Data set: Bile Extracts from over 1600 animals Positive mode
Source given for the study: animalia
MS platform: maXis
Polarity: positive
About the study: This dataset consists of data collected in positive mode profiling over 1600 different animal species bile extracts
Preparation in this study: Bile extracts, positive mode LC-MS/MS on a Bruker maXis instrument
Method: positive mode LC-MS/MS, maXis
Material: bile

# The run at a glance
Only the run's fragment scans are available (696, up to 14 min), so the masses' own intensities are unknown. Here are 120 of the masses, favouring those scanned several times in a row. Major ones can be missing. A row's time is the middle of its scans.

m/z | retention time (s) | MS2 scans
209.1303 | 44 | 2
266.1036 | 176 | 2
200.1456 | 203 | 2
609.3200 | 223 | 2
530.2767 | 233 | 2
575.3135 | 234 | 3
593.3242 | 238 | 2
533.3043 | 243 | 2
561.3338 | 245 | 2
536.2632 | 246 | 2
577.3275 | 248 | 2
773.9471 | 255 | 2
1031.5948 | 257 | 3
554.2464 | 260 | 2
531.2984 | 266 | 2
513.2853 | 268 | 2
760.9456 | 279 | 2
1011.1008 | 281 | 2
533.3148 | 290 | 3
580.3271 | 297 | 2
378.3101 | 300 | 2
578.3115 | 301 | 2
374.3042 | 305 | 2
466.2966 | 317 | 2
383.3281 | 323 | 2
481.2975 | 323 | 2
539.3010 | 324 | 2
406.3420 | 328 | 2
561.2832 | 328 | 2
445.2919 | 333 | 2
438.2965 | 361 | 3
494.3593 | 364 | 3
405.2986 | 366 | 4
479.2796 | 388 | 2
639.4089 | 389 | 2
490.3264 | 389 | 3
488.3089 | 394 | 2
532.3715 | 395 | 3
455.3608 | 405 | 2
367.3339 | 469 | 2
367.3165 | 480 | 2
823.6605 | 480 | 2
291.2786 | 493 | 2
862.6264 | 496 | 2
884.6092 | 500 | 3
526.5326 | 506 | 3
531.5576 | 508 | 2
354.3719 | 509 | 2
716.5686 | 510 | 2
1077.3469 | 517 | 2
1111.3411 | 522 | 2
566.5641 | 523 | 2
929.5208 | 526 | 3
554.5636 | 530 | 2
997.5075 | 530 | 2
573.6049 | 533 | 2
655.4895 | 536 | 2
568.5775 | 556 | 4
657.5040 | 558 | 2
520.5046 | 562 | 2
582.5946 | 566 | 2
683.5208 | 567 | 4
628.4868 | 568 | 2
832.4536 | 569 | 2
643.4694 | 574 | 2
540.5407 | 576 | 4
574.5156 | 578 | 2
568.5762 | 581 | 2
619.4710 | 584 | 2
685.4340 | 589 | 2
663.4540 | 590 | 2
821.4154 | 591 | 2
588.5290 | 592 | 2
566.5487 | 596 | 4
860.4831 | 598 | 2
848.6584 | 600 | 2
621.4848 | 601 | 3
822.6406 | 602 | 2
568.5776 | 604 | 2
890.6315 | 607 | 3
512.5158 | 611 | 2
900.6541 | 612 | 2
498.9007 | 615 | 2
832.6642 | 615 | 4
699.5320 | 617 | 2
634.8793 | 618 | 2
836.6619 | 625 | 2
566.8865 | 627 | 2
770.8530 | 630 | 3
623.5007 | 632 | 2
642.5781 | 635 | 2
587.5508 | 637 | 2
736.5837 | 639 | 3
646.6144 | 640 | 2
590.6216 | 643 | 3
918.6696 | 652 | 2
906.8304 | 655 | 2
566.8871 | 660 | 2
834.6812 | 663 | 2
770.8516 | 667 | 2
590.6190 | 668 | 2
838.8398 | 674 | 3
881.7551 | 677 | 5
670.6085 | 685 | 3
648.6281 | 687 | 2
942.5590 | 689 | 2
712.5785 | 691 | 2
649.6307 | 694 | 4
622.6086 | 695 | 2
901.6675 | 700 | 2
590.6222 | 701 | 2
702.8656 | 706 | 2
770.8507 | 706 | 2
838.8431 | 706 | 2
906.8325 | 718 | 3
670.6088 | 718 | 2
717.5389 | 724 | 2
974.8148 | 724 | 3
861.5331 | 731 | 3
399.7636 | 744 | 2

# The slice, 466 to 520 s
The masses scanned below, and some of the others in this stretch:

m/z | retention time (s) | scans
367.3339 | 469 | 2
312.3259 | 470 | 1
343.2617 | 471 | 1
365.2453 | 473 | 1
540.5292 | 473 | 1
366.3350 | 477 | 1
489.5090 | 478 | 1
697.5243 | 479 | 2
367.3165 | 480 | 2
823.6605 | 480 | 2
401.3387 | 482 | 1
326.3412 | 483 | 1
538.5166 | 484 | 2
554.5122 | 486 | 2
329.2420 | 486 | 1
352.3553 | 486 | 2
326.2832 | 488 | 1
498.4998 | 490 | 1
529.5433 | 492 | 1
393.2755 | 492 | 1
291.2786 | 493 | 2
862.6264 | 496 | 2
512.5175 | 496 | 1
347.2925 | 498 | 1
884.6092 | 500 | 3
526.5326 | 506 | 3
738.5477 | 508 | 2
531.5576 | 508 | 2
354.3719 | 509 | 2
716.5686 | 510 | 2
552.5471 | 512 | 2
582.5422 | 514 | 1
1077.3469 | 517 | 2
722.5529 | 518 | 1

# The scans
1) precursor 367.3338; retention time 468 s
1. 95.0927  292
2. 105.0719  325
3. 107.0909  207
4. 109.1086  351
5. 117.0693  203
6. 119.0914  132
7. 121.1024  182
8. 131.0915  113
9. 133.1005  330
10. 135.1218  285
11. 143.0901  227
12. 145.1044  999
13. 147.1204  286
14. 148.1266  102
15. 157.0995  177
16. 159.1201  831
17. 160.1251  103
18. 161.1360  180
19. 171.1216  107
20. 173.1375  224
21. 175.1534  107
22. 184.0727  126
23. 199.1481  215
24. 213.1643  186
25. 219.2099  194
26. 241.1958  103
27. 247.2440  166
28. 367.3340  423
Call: Best ion formula, uncertain: C27H43+. Much of the strong signal is not assigned to this ion.

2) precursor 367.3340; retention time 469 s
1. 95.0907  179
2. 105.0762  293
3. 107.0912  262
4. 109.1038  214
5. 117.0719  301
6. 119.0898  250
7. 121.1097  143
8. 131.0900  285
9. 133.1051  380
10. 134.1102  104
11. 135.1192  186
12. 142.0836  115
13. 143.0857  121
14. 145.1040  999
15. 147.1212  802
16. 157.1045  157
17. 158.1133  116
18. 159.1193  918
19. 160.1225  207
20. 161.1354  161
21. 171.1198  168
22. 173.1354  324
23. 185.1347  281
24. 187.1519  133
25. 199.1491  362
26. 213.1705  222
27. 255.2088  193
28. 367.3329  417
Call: Best ion formula, uncertain: C27H43+. Much of the strong signal is not assigned to this ion.

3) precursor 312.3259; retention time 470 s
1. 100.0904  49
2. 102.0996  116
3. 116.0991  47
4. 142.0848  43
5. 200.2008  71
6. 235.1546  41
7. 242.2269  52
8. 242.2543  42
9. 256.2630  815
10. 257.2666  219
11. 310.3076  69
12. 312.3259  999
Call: Best ion formula, uncertain: C20H42NO+. A better scan would help confirm this. Confidence 0.87.
Fragment ions:
- 200.2008 C12H26NO+
- 256.2630 C16H34NO+
- 312.3259 C20H42NO+ (precursor)

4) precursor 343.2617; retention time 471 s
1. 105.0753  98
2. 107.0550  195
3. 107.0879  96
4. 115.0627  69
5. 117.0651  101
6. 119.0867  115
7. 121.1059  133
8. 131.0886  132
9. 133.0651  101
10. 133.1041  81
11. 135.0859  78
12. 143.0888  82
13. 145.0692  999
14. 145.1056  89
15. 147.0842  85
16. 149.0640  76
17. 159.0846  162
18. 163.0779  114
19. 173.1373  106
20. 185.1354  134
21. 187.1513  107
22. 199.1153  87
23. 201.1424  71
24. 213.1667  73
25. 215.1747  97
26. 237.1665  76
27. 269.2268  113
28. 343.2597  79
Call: Best ion formula, uncertain: C23H35O2+. A better scan would help confirm this. Much of the strong signal is not assigned to this ion.

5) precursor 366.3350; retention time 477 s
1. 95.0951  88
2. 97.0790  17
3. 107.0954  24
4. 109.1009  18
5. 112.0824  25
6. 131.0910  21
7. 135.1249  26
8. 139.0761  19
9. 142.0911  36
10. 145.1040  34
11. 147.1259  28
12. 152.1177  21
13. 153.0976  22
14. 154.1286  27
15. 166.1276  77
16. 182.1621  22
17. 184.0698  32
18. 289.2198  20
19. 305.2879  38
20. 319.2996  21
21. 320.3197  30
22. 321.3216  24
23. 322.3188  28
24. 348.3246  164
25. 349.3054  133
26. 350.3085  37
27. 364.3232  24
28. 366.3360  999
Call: Best ion formula, uncertain: C23H44NO2+.

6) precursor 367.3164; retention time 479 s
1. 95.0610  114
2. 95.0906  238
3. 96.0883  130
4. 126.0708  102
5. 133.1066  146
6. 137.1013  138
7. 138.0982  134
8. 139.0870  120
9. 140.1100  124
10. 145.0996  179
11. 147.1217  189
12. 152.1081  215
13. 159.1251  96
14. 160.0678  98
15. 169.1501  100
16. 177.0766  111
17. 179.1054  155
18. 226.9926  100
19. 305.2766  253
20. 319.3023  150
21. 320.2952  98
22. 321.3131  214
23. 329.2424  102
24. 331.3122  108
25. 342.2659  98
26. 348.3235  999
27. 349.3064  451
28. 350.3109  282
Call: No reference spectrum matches. No confident formula. Mass differences fit H2O to 349.3064, CH2O2 to 321.3131. Small ions: 152.1081 C9H14NO+, 95.0610 C5H7N2+.

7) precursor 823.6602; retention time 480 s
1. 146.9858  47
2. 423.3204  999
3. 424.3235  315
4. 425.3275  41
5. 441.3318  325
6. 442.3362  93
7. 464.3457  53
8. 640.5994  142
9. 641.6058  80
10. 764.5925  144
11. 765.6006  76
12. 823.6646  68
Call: Best ion formula, uncertain: C54H88NaO4+. A better scan would help confirm this.

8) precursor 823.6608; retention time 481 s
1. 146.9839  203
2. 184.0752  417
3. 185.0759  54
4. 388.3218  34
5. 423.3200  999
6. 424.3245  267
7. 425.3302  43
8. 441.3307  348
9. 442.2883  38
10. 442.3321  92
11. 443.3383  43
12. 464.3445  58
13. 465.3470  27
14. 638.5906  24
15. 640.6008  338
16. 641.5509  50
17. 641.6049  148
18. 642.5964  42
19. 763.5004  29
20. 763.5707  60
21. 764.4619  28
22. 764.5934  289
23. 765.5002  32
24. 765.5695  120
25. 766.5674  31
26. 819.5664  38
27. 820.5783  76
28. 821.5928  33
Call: Best ion formula, uncertain: C48H92N2O6P+. A better scan would help confirm this.

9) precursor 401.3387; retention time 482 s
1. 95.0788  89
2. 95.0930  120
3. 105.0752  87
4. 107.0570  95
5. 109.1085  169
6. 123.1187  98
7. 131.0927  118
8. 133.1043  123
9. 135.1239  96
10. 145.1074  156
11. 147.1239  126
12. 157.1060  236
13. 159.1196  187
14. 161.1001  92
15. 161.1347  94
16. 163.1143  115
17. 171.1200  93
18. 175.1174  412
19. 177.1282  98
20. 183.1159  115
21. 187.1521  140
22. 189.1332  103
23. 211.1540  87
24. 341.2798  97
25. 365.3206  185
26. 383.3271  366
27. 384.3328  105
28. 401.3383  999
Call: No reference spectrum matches. No confident formula. Mass differences fit 2 H2O to 365.3206. Small ions: 147.1239 C5H15N4O+, 145.1074 C5H13N4O+.

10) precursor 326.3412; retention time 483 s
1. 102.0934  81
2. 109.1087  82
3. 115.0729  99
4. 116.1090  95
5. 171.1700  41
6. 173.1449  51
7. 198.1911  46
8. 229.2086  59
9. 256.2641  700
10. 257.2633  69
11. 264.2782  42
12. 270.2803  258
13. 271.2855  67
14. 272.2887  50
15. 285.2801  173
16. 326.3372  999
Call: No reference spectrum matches. Ranked ion formulas (unconfirmed): C21H44NO+ 0.47. Mass differences fit C4H8 to 270.2803.

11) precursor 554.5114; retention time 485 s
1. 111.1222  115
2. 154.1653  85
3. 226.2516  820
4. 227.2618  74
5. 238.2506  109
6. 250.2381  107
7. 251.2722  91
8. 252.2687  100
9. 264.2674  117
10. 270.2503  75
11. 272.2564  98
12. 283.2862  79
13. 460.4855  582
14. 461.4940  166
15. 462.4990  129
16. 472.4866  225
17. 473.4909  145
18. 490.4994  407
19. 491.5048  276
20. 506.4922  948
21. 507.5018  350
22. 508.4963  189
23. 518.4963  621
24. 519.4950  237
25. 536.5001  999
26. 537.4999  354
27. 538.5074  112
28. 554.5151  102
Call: C34H68NO4+; most likely C34H67NO4 as [M+H]+. No structure assigned. Confidence 0.97. Likely class: Sphingolipids.
Fragment ions:
- 226.2516 C15H32N+
- 251.2722 C18H35+
- 252.2687 C17H34N+
- 264.2674 C18H34N+
- 460.4855 C32H62N+
- 472.4866 C33H62N+
- 490.4994 C33H64NO+
- 506.4922 C33H64NO2+
- 518.4963 C34H64NO2+
- 554.5151 C34H68NO4+ (precursor)

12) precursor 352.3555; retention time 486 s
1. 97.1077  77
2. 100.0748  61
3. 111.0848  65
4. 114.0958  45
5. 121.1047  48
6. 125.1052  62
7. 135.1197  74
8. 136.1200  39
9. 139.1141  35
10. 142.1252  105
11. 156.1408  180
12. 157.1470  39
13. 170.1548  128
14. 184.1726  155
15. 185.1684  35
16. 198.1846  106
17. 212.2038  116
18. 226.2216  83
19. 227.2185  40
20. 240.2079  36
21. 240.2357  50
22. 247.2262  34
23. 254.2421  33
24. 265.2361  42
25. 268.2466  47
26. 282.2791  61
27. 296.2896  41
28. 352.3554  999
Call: Best ion formula, uncertain: C23H46NO+.

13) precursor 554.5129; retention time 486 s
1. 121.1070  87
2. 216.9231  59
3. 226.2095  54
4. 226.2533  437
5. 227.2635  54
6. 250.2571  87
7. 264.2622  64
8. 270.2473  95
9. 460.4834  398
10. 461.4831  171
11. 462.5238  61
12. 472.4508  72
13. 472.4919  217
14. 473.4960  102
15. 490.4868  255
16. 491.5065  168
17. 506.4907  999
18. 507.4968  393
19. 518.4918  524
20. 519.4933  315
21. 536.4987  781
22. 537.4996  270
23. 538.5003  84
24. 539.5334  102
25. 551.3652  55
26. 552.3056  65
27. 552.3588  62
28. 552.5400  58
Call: Best ion formula, uncertain: C34H68NO4+. A better scan would help confirm this.

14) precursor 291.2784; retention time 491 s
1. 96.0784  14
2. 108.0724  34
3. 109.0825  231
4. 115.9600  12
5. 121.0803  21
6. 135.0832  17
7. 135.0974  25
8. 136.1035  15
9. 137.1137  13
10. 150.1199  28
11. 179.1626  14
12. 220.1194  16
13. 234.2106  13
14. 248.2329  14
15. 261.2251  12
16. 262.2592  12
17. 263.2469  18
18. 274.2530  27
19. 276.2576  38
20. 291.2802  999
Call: Best ion formula, uncertain: C19H35N2+. A better scan would help confirm this.

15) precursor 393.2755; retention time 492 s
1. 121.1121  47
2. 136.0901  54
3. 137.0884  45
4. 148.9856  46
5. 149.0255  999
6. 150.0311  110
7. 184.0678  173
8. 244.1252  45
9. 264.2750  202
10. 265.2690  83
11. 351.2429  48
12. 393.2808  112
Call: Ion formula C25H38NaO2+; adduct and structure open. This ion alone may not settle the call. Much of the strong signal is not assigned to this ion.

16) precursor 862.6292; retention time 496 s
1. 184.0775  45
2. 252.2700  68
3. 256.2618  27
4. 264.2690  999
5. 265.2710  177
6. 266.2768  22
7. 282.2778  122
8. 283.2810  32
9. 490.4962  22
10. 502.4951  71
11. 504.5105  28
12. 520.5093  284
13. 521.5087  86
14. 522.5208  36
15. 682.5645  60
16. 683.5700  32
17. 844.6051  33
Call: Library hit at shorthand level: Hex2Cer 18:1;O2/16:0 | C46H87NO13 | [M+H]+. Class: dihexosylceramide.
Fragment ions:
- 252.2700 C17H34N+
- 256.2618 C16H34NO+
- 264.2690 C18H34N+
- 282.2778 C18H36NO+
- 490.4962 C33H64NO+
- 502.4951 C34H64NO+
- 520.5093 C34H66NO2+
- 682.5645 C40H76NO7+

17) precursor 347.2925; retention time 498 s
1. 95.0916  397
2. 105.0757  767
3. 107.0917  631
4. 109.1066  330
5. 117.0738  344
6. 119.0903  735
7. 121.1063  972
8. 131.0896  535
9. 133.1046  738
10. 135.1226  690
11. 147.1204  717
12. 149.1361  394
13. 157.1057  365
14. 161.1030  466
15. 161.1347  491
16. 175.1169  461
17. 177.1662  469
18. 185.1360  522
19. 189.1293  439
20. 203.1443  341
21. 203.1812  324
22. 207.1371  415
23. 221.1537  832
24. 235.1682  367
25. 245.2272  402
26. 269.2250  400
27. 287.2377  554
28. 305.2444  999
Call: Best ion formula, uncertain: C23H39O2+. A better scan would help confirm this. Much of the strong signal is not assigned to this ion.

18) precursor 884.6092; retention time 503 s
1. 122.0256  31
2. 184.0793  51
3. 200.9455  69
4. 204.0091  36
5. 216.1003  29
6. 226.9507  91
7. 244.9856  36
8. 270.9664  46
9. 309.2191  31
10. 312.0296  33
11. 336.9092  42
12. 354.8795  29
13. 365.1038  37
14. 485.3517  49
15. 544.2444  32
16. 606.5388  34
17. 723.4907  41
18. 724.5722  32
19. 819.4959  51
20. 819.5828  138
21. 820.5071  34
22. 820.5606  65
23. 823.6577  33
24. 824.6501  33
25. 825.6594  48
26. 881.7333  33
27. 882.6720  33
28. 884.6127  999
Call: Comes out with scan 16, and the two masses fit one molecule, C46H87NO13, as [M+H]+ there and [M+Na]+ here. So this ion is probably C46H87NNaO13+.

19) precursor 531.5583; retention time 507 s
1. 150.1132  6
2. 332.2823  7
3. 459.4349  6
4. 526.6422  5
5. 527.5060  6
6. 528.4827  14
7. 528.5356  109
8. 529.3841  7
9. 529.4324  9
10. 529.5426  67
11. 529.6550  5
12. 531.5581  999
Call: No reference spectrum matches. Ranked ion formulas (unconfirmed): C36H71N2+ 0.17. Small ions: 150.1132 C6H16NO3+.

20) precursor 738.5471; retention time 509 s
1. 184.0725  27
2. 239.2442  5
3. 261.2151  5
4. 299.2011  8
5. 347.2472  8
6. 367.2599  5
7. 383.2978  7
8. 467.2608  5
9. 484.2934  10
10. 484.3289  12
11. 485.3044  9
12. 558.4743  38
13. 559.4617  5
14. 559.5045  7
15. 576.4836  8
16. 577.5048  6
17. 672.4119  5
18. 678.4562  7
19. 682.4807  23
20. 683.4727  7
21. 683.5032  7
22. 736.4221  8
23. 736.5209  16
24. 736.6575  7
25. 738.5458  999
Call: Best ion formula, uncertain: C42H77NO7P+. A better scan would help confirm this.

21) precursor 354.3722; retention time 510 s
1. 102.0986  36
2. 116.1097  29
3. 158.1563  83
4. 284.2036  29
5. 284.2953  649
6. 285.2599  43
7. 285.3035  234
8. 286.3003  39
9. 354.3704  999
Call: C23H48NO+; most likely C23H47NO as [M+H]+. No structure assigned. Confidence 0.98. Likely class: Fatty Acyls.
Fragment ions:
- 284.2953 C18H38NO+
- 354.3704 C23H48NO+ (precursor)

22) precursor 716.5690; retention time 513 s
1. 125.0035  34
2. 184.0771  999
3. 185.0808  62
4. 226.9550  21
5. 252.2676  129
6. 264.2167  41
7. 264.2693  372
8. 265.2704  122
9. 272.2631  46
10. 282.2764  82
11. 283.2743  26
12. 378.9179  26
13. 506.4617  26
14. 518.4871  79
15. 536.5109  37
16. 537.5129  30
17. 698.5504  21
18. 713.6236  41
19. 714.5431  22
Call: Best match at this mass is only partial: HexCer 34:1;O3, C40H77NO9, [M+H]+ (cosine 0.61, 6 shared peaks). No confident formula.

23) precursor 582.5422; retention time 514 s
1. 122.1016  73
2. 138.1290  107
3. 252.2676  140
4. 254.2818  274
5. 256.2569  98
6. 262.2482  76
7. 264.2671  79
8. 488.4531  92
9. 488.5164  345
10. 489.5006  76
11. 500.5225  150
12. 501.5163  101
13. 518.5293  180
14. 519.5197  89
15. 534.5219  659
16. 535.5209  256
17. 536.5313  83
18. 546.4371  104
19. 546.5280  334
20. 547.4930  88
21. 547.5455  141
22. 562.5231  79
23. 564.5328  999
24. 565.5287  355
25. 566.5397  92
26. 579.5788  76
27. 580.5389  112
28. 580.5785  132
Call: Best ion formula, uncertain: C36H72NO4+. Confidence 0.80.
Fragment ions:
- 252.2676 C17H34N+
- 264.2671 C18H34N+
- 488.5164 C34H66N+
- 489.5006 C34H65O+
- 500.5225 C35H66N+
- 518.5293 C35H68NO+
- 534.5219 C35H68NO2+
- 546.5280 C36H68NO2+
- 564.5328 C36H70NO3+

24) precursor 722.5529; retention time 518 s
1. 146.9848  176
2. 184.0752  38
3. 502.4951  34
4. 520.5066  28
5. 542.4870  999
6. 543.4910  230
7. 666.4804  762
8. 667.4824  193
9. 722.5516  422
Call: C40H77NNaO8+; most likely C40H77NO8 as [M+Na]+. No structure assigned.

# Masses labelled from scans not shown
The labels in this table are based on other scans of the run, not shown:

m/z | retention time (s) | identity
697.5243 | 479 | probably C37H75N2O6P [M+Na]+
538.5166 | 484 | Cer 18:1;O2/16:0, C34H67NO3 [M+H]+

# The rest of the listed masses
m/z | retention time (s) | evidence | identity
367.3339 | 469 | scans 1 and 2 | tentatively C27H43+ (the spectrum may be mixed)
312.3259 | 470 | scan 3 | tentatively C20H42NO+
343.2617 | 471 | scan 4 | tentatively C23H35O2+ (the spectrum may be mixed)
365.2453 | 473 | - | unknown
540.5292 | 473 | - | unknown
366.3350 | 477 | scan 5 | tentatively C23H44NO2+
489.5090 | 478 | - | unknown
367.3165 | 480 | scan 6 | unknown
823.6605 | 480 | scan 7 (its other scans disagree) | tentatively C54H88NaO4+
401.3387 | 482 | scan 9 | unknown
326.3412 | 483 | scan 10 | unknown
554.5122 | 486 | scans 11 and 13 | probably C34H67NO4 [M+H]+
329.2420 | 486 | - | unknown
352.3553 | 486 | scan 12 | tentatively C23H46NO+
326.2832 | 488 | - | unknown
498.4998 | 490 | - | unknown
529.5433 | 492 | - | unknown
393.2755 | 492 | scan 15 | probably C25H38NaO2+ (the spectrum may be mixed)
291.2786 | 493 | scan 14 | tentatively C19H35N2+
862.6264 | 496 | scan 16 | putatively Hex2Cer 18:1;O2/16:0, C46H87NO13 [M+H]+
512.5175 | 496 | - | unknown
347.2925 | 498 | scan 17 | tentatively C23H39O2+ (the spectrum may be mixed)
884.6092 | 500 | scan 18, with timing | probably [M+Na]+ of the molecule that gives 862.6264 (putatively Hex2Cer 18:1;O2/16:0)
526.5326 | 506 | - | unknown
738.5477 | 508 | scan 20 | tentatively C42H77NO7P+
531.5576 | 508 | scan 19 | unknown
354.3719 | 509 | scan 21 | probably C23H47NO [M+H]+
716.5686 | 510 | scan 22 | unknown
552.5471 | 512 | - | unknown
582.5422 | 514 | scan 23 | tentatively C36H72NO4+
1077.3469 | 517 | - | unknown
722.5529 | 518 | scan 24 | probably C40H77NO8 [M+Na]+

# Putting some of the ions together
- At 496 s, 2 masses probably come from one molecule, putatively Hex2Cer 18:1;O2/16:0 (C46H87NO13): 862.6264 [M+H]+ and 884.6092 [M+Na]+.